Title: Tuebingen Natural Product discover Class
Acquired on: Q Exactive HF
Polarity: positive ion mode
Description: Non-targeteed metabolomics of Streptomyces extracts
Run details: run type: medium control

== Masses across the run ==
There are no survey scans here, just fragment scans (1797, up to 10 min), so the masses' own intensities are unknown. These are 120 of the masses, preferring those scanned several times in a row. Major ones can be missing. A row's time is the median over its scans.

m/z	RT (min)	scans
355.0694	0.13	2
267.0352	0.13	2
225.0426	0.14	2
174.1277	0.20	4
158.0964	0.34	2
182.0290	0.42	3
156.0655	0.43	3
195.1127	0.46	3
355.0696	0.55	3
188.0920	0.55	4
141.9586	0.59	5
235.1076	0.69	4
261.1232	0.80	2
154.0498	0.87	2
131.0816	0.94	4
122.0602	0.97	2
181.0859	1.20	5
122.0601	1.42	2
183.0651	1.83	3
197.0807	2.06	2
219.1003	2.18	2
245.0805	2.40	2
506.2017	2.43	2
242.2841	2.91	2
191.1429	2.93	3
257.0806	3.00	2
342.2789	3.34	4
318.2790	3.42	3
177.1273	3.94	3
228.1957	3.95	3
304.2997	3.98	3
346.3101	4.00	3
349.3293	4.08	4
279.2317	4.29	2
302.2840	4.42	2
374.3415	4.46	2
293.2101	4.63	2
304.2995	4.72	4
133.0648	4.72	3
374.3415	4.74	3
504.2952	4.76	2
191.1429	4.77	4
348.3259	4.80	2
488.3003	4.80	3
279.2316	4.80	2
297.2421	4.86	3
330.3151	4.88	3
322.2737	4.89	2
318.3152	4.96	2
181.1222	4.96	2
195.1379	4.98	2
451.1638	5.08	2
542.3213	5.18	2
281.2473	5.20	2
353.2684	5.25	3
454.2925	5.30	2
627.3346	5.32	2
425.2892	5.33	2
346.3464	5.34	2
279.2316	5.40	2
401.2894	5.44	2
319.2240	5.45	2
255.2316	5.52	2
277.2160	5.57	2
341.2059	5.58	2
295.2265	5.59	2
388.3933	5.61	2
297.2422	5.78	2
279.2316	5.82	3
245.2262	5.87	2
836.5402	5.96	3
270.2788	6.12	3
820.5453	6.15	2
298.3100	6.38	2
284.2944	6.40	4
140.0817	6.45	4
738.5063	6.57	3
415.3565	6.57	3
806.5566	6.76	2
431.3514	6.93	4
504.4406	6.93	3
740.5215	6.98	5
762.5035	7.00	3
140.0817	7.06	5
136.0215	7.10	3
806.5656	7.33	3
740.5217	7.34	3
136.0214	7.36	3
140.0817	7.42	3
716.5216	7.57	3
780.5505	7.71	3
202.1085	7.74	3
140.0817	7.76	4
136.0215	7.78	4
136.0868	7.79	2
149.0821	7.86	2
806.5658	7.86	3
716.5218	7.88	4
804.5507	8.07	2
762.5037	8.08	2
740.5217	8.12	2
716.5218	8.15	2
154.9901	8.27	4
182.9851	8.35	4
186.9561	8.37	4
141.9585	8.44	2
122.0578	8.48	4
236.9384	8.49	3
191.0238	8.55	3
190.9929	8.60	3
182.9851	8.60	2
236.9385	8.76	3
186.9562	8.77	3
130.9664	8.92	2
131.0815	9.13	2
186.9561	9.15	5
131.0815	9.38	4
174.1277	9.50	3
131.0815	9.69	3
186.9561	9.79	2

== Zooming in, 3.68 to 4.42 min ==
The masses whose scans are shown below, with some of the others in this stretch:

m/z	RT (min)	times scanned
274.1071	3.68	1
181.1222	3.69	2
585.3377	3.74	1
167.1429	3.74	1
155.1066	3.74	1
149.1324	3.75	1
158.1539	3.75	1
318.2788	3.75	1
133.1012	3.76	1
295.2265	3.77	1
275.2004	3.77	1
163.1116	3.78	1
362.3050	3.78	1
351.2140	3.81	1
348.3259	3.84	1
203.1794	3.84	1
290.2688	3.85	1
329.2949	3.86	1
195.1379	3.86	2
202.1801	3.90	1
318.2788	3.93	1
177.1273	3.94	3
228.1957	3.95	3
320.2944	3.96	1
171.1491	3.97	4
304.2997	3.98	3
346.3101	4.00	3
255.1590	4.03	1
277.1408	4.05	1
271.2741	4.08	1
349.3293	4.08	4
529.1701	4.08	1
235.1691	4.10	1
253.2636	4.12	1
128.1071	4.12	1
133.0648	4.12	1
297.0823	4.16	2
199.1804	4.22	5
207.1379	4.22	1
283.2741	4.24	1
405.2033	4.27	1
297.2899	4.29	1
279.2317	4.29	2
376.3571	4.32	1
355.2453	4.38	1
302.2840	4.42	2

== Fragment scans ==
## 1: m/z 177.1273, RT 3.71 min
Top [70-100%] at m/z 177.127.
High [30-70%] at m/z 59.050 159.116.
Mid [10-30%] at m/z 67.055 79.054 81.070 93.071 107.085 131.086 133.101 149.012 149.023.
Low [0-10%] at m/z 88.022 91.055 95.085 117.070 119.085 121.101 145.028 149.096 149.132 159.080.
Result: Ion formula C12H17O+; adduct and structure open.
Peak formulas, by exact mass:
  m/z 177.127 C12H17O+ (precursor)
  m/z 159.116 C12H15+ loss of H2O
  m/z 149.132 C11H17+ loss of CO
  m/z 149.096 C10H13O+ loss of C2H4
  m/z 133.101 C10H13+ loss of C2H4O
  m/z 131.086 C10H11+ loss of C2H6O
  m/z 121.101 C9H13+ loss of C3H4O
  m/z 119.085 C9H11+ loss of C3H6O
  m/z 117.070 C9H9+ loss of C3H8O
  m/z 107.085 C8H11+ loss of C4H6O
  m/z 95.085 C7H11+ loss of C5H6O
  m/z 93.071 C7H9+ loss of C5H8O
  m/z 91.055 C7H7+ loss of C5H10O
  m/z 81.070 C6H9+ loss of C6H8O
  m/z 79.054 C6H7+ loss of C6H10O
  m/z 67.055 C5H7+
  m/z 59.050 C3H7O+

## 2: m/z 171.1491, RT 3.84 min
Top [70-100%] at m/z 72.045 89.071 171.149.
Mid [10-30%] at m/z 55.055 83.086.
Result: Ion C9H19N2O+, likely [M+H]+ of C9H18N2O; structure open.
Candidates for C9H18N2O [M+H]+, with the chance of each:
  3-Cyclohexyl-1,1-dimethylurea, CN(C)C(=O)NC1CCCCC1: 28%
  none of these: 72%
Peak formulas, by exact mass:
  m/z 171.149 C9H19N2O+ (precursor)
  m/z 89.071 C3H9N2O+ loss of C6H10
  m/z 83.086 C6H11+ loss of C3H8N2O
  m/z 72.045 C3H6NO+ loss of C6H13N
  m/z 55.055 C4H7+

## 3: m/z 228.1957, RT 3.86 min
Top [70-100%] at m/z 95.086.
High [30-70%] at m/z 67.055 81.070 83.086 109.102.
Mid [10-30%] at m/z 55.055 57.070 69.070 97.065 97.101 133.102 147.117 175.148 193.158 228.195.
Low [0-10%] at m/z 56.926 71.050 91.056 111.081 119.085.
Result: Ion formula C13H26NO2+; adduct and structure open.
Peak formulas, by exact mass:
  m/z 228.195 C13H26NO2+ (precursor)
  m/z 193.158 C13H21O+ loss of H2O + NH3
  m/z 175.148 C13H19+ loss of 2 H2O + NH3
  m/z 147.117 C11H15+
  m/z 133.102 C10H13+
  m/z 119.085 C9H11+
  m/z 111.081 C7H11O+
  m/z 109.102 C8H13+
  m/z 97.101 C7H13+
  m/z 97.065 C6H9O+
  m/z 95.086 C7H11+
  m/z 83.086 C6H11+
  m/z 81.070 C6H9+
  m/z 71.050 C4H7O+
  m/z 69.070 C5H9+
  m/z 67.055 C5H7+
  m/z 57.070 C4H9+
  m/z 55.055 C4H7+

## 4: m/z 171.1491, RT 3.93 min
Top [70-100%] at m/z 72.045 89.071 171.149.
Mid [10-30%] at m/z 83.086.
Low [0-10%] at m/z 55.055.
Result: Ion C9H19N2O+, likely [M+H]+ of C9H18N2O; structure open.
Candidates for C9H18N2O [M+H]+, with the chance of each:
  3-Cyclohexyl-1,1-dimethylurea, CN(C)C(=O)NC1CCCCC1: 28%
  none of these: 72%
Peak formulas, by exact mass:
  m/z 171.149 C9H19N2O+ (precursor)
  m/z 89.071 C3H9N2O+ loss of C6H10
  m/z 83.086 C6H11+ loss of C3H8N2O
  m/z 72.045 C3H6NO+ loss of C6H13N
  m/z 55.055 C4H7+

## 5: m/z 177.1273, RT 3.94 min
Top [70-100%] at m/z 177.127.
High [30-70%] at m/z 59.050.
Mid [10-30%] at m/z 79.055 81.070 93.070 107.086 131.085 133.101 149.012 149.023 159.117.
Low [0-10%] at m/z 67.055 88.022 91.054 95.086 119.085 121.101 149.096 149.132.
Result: Ion formula C12H17O+; adduct and structure open.
Peak formulas, by exact mass:
  m/z 177.127 C12H17O+ (precursor)
  m/z 159.117 C12H15+ loss of H2O
  m/z 149.132 C11H17+ loss of CO
  m/z 149.096 C10H13O+ loss of C2H4
  m/z 133.101 C10H13+ loss of C2H4O
  m/z 131.085 C10H11+ loss of C2H6O
  m/z 121.101 C9H13+ loss of C3H4O
  m/z 119.085 C9H11+ loss of C3H6O
  m/z 107.086 C8H11+ loss of C4H6O
  m/z 95.086 C7H11+ loss of C5H6O
  m/z 93.070 C7H9+ loss of C5H8O
  m/z 91.054 C7H7+ loss of C5H10O
  m/z 81.070 C6H9+ loss of C6H8O
  m/z 79.055 C6H7+ loss of C6H10O
  m/z 67.055 C5H7+
  m/z 59.050 C3H7O+

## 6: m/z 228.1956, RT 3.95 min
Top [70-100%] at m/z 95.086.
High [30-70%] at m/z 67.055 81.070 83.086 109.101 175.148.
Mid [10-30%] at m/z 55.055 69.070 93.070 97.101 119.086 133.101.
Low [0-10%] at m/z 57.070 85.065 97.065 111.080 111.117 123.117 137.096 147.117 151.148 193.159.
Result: Ion formula C13H26NO2+; adduct and structure open.
Peak formulas, by exact mass:
  m/z 193.159 C13H21O+ loss of H2O + NH3
  m/z 175.148 C13H19+ loss of 2 H2O + NH3
  m/z 151.148 C11H19+ loss of C2H7NO2
  m/z 147.117 C11H15+
  m/z 133.101 C10H13+
  m/z 123.117 C9H15+
  m/z 119.086 C9H11+
  m/z 111.117 C8H15+
  m/z 111.080 C7H11O+
  m/z 109.101 C8H13+
  m/z 97.101 C7H13+
  m/z 97.065 C6H9O+
  m/z 95.086 C7H11+
  m/z 93.070 C7H9+
  m/z 85.065 C5H9O+
  m/z 83.086 C6H11+
  m/z 81.070 C6H9+
  m/z 69.070 C5H9+
  m/z 67.055 C5H7+
  m/z 57.070 C4H9+
  m/z 55.055 C4H7+

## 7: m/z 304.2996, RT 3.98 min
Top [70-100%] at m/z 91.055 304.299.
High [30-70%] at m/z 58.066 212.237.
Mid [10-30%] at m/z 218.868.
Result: [M]+ of C21H38N: Benzododecinium, CCCCCCCCCCCC[N+](C)(C)Cc1ccccc1, or an isomer much like it.
Peak formulas, by exact mass:
  m/z 304.299 C21H38N+ (precursor)
  m/z 212.237 C14H30N+ loss of C7H8
  m/z 91.055 C7H7+
  m/z 58.066 C3H8N+

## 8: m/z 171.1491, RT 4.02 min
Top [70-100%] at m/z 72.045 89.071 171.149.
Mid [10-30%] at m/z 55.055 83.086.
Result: Ion C9H19N2O+, likely [M+H]+ of C9H18N2O; structure open.
Candidates for C9H18N2O [M+H]+, with the chance of each:
  3-Cyclohexyl-1,1-dimethylurea, CN(C)C(=O)NC1CCCCC1: 28%
  none of these: 72%
Peak formulas, by exact mass:
  m/z 171.149 C9H19N2O+ (precursor)
  m/z 89.071 C3H9N2O+ loss of C6H10
  m/z 83.086 C6H11+ loss of C3H8N2O
  m/z 72.045 C3H6NO+ loss of C6H13N
  m/z 55.055 C4H7+

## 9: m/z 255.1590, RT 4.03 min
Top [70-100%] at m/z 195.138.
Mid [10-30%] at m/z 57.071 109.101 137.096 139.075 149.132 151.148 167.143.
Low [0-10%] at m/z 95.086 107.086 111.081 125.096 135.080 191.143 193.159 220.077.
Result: Ion C14H23O4+, likely [M+H]+ of C14H22O4; structure open.
Peak formulas, by exact mass:
  m/z 195.138 C12H19O2+ loss of C2H4O2
  m/z 193.159 C13H21O+ loss of CH2O3
  m/z 191.143 C13H19O+ loss of CH2O2 + H2O
  m/z 167.143 C11H19O+ loss of C3H4O3
  m/z 151.148 C11H19+
  m/z 149.132 C11H17+
  m/z 139.075 C8H11O2+
  m/z 137.096 C9H13O+
  m/z 135.080 C9H11O+
  m/z 125.096 C8H13O+
  m/z 111.081 C7H11O+
  m/z 109.101 C8H13+
  m/z 107.086 C8H11+
  m/z 95.086 C7H11+
  m/z 57.071 C4H9+

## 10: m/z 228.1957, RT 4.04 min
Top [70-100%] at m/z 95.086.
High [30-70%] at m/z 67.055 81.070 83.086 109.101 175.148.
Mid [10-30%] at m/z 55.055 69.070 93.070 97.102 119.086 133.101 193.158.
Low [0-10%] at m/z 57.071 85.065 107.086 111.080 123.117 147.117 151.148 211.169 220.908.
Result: Ion formula C13H26NO2+; adduct and structure open.
Peak formulas, by exact mass:
  m/z 211.169 C13H23O2+ loss of NH3
  m/z 193.158 C13H21O+ loss of H2O + NH3
  m/z 175.148 C13H19+ loss of 2 H2O + NH3
  m/z 151.148 C11H19+ loss of C2H7NO2
  m/z 147.117 C11H15+
  m/z 133.101 C10H13+
  m/z 123.117 C9H15+
  m/z 119.086 C9H11+
  m/z 111.080 C7H11O+
  m/z 109.101 C8H13+
  m/z 107.086 C8H11+
  m/z 97.102 C7H13+
  m/z 95.086 C7H11+
  m/z 93.070 C7H9+
  m/z 85.065 C5H9O+
  m/z 83.086 C6H11+
  m/z 81.070 C6H9+
  m/z 69.070 C5H9+
  m/z 67.055 C5H7+
  m/z 57.071 C4H9+
  m/z 55.055 C4H7+

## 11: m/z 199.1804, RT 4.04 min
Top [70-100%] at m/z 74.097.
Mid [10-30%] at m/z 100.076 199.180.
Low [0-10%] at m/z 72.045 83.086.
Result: Ion C11H23N2O+, likely [M+H]+ of C11H22N2O; structure open.
Candidates for C11H22N2O [M+H]+, with the chance of each:
  3-cyclohexyl-1,1-diethylurea, CCN(CC)C(=O)NC1CCCCC1: 20%
  none of these: 80%
Peak formulas, by exact mass:
  m/z 199.180 C11H23N2O+ (precursor)
  m/z 100.076 C5H10NO+ loss of C6H13N
  m/z 83.086 C6H11+
  m/z 74.097 C4H12N+
  m/z 72.045 C3H6NO+

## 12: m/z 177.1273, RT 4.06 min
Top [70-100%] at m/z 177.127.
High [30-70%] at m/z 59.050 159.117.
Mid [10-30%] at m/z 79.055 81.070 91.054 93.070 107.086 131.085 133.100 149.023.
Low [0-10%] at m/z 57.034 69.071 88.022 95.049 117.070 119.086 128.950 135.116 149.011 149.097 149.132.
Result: Ion formula C12H17O+; adduct and structure open.
Peak formulas, by exact mass:
  m/z 177.127 C12H17O+ (precursor)
  m/z 159.117 C12H15+ loss of H2O
  m/z 149.132 C11H17+ loss of CO
  m/z 149.097 C10H13O+ loss of C2H4
  m/z 133.100 C10H13+ loss of C2H4O
  m/z 131.085 C10H11+ loss of C2H6O
  m/z 119.086 C9H11+ loss of C3H6O
  m/z 117.070 C9H9+ loss of C3H8O
  m/z 107.086 C8H11+ loss of C4H6O
  m/z 95.049 C6H7O+ loss of C6H10
  m/z 93.070 C7H9+ loss of C5H8O
  m/z 91.054 C7H7+ loss of C5H10O
  m/z 81.070 C6H9+ loss of C6H8O
  m/z 79.055 C6H7+ loss of C6H10O
  m/z 69.071 C5H9+
  m/z 59.050 C3H7O+
  m/z 57.034 C3H5O+

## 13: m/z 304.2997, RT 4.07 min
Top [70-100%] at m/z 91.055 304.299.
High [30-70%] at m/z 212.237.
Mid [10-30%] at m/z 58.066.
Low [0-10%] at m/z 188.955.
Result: [M]+ of C21H38N: Benzododecinium, CCCCCCCCCCCC[N+](C)(C)Cc1ccccc1, or an isomer much like it. Likely class: Benzene and substituted derivatives.
Peak formulas, by exact mass:
  m/z 304.299 C21H38N+ (precursor)
  m/z 212.237 C14H30N+ loss of C7H8
  m/z 91.055 C7H7+
  m/z 58.066 C3H8N+

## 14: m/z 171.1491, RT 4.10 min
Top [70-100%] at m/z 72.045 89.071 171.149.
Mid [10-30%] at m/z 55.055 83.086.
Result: Ion C9H19N2O+, likely [M+H]+ of C9H18N2O; structure open.
Candidates for C9H18N2O [M+H]+, with the chance of each:
  3-Cyclohexyl-1,1-dimethylurea, CN(C)C(=O)NC1CCCCC1: 28%
  none of these: 72%
Peak formulas, by exact mass:
  m/z 171.149 C9H19N2O+ (precursor)
  m/z 89.071 C3H9N2O+ loss of C6H10
  m/z 83.086 C6H11+ loss of C3H8N2O
  m/z 72.045 C3H6NO+ loss of C6H13N
  m/z 55.055 C4H7+

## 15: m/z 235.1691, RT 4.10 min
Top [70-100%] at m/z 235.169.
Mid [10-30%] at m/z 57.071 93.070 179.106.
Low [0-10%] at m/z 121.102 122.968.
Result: Ion C15H23O2+, likely [M+H]+ of C15H22O2; structure open.
Candidates for C15H22O2 [M+H]+, with the chance of each:
  3,5-Ditert-butyl-4-hydroxybenzaldehyde, CC(C)(C)c1cc(C=O)cc(C(C)(C)C)c1O: 44%
  3,5-Di-tert-butylsalicylaldehyde, CC(C)(C)c1cc(C=O)c(O)c(C(C)(C)C)c1: 5%
  none of these: 51%
Peak formulas, by exact mass:
  m/z 235.169 C15H23O2+ (precursor)
  m/z 179.106 C11H15O2+ loss of C4H8
  m/z 121.102 C9H13+
  m/z 93.070 C7H9+
  m/z 57.071 C4H9+

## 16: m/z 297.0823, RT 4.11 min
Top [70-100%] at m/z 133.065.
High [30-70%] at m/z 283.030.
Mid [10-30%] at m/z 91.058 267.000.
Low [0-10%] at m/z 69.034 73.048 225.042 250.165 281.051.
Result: Reads as metal adduct ion.

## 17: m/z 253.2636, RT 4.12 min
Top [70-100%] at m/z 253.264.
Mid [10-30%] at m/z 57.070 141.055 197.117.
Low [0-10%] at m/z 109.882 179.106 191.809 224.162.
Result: Ion formula C16H33N2+; adduct and structure open. This ion alone may not settle the call.

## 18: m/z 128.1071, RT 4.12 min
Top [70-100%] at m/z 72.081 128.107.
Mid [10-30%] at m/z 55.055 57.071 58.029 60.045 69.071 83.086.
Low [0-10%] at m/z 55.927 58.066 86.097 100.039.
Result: Ion formula C7H14NO+; adduct and structure open.
Peak formulas, by exact mass:
  m/z 128.107 C7H14NO+ (precursor)
  m/z 86.097 C5H12N+ loss of C2H2O
  m/z 83.086 C6H11+ loss of CH3NO
  m/z 72.081 C4H10N+ loss of C3H4O
  m/z 69.071 C5H9+ loss of C2H5NO
  m/z 60.045 C2H6NO+ loss of C5H8
  m/z 58.066 C3H8N+ loss of C4H6O
  m/z 58.029 C2H4NO+ loss of C5H10
  m/z 57.071 C4H9+ loss of C3H5NO
  m/z 55.055 C4H7+ loss of C3H7NO

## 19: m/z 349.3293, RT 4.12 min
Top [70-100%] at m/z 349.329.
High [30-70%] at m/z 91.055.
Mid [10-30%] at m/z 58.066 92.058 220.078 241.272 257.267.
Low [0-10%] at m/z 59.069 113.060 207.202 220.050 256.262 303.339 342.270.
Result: Ion formula C23H42NO+; adduct and structure open. The selected precursor is its M+1 isotope peak.

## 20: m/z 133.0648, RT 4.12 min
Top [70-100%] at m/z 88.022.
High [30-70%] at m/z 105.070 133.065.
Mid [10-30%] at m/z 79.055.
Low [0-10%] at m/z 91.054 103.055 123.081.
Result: Ion formula C9H9O+; adduct and structure open.

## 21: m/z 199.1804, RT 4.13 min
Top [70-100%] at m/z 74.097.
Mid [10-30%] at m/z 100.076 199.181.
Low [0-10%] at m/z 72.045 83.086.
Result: Ion C11H23N2O+, likely [M+H]+ of C11H22N2O; structure open.
Candidates for C11H22N2O [M+H]+, with the chance of each:
  3-cyclohexyl-1,1-diethylurea, CCN(CC)C(=O)NC1CCCCC1: 20%
  none of these: 80%
Peak formulas, by exact mass:
  m/z 199.181 C11H23N2O+ (precursor)
  m/z 100.076 C5H10NO+ loss of C6H13N
  m/z 83.086 C6H11+
  m/z 74.097 C4H12N+
  m/z 72.045 C3H6NO+

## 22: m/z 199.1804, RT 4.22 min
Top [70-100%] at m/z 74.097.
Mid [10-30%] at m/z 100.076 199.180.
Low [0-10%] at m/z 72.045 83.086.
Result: Ion C11H23N2O+, likely [M+H]+ of C11H22N2O; structure open. Likely class: Organic carbonic acids and derivatives.
Candidates for C11H22N2O [M+H]+, with the chance of each:
  3-cyclohexyl-1,1-diethylurea, CCN(CC)C(=O)NC1CCCCC1: 20%
  none of these: 80%
Peak formulas, by exact mass:
  m/z 199.180 C11H23N2O+ (precursor)
  m/z 100.076 C5H10NO+ loss of C6H13N
  m/z 83.086 C6H11+
  m/z 74.097 C4H12N+
  m/z 72.045 C3H6NO+

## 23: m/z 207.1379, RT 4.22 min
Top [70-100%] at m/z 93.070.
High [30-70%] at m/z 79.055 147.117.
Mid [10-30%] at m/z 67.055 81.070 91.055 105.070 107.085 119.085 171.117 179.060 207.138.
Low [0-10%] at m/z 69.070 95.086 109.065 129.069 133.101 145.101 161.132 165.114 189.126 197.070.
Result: Ion formula C13H19O2+; adduct and structure open.
Peak formulas, by exact mass:
  m/z 207.138 C13H19O2+ (precursor)
  m/z 171.117 C13H15+ loss of 2 H2O
  m/z 161.132 C12H17+ loss of CH2O2
  m/z 147.117 C11H15+ loss of C2H4O2
  m/z 145.101 C11H13+ loss of C2H6O2
  m/z 133.101 C10H13+ loss of C3H6O2
  m/z 129.069 C10H9+
  m/z 119.085 C9H11+ loss of C4H8O2
  m/z 109.065 C7H9O+ loss of C6H10O
  m/z 107.085 C8H11+
  m/z 105.070 C8H9+
  m/z 95.086 C7H11+
  m/z 93.070 C7H9+
  m/z 91.055 C7H7+
  m/z 81.070 C6H9+
  m/z 79.055 C6H7+
  m/z 69.070 C5H9+
  m/z 67.055 C5H7+

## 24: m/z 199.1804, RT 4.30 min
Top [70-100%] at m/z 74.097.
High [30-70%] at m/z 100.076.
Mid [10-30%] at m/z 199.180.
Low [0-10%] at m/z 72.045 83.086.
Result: Ion C11H23N2O+, likely [M+H]+ of C11H22N2O; structure open.
Candidates for C11H22N2O [M+H]+, with the chance of each:
  3-cyclohexyl-1,1-diethylurea, CCN(CC)C(=O)NC1CCCCC1: 20%
  none of these: 80%
Peak formulas, by exact mass:
  m/z 199.180 C11H23N2O+ (precursor)
  m/z 100.076 C5H10NO+ loss of C6H13N
  m/z 83.086 C6H11+
  m/z 74.097 C4H12N+
  m/z 72.045 C3H6NO+

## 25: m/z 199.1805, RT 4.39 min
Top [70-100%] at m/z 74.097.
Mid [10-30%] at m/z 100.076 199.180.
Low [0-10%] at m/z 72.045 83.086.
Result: Ion C11H23N2O+, likely [M+H]+ of C11H22N2O; structure open.
Candidates for C11H22N2O [M+H]+, with the chance of each:
  3-cyclohexyl-1,1-diethylurea, CCN(CC)C(=O)NC1CCCCC1: 20%
  none of these: 80%
Peak formulas, by exact mass:
  m/z 199.180 C11H23N2O+ (precursor)
  m/z 100.076 C5H10NO+ loss of C6H13N
  m/z 83.086 C6H11+
  m/z 74.097 C4H12N+
  m/z 72.045 C3H6NO+

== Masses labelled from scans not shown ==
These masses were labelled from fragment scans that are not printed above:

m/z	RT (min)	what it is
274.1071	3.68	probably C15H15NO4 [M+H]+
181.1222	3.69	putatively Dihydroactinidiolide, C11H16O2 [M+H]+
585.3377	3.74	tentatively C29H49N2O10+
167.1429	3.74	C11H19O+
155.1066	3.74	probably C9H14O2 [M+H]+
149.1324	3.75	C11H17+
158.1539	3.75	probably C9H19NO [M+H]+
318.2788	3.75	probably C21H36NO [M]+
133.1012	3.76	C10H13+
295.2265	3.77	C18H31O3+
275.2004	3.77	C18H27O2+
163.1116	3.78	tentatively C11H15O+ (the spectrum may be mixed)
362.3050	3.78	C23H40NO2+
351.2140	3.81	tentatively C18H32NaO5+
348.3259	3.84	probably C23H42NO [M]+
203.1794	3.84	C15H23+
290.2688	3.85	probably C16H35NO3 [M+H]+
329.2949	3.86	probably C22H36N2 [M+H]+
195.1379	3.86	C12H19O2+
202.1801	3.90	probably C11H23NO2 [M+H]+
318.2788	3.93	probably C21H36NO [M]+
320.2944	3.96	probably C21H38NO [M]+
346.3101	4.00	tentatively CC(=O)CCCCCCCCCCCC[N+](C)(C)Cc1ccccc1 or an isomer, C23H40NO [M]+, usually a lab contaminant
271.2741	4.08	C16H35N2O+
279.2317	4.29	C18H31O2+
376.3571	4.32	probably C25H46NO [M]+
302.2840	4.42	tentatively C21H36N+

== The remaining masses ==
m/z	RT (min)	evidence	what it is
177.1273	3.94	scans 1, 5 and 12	C12H17O+
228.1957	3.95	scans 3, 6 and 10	C13H26NO2+
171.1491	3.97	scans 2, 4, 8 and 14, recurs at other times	probably C9H18N2O [M+H]+ (perhaps background, or a peak's tail)
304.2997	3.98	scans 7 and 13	Benzododecinium or an isomer, C21H38N [M]+, usually a lab contaminant
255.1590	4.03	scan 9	probably C14H22O4 [M+H]+
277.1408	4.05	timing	probably [M+Na]+ of the molecule that gives 255.1590 (C14H22O4)
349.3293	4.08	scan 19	perhaps an isotope peak of C23H42NO+
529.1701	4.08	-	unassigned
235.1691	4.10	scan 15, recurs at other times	probably C15H22O2 [M+H]+ (perhaps background, or a peak's tail)
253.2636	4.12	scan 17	probably C16H33N2+
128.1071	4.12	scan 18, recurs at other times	C7H14NO+ (perhaps background, or a peak's tail)
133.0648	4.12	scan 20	probably C9H9O+
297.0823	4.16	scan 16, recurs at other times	probably a metal adduct ion (perhaps background, or a peak's tail)
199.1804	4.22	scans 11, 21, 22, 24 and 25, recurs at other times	probably C11H22N2O [M+H]+ (perhaps background, or a peak's tail)
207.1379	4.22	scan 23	C13H19O2+
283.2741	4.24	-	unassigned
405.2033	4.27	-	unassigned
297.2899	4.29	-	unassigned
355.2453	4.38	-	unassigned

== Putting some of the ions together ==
- At 4.03 min, 2 masses probably come from one molecule, C14H22O4: 255.1590 [M+H]+ and 277.1408 [M+Na]+.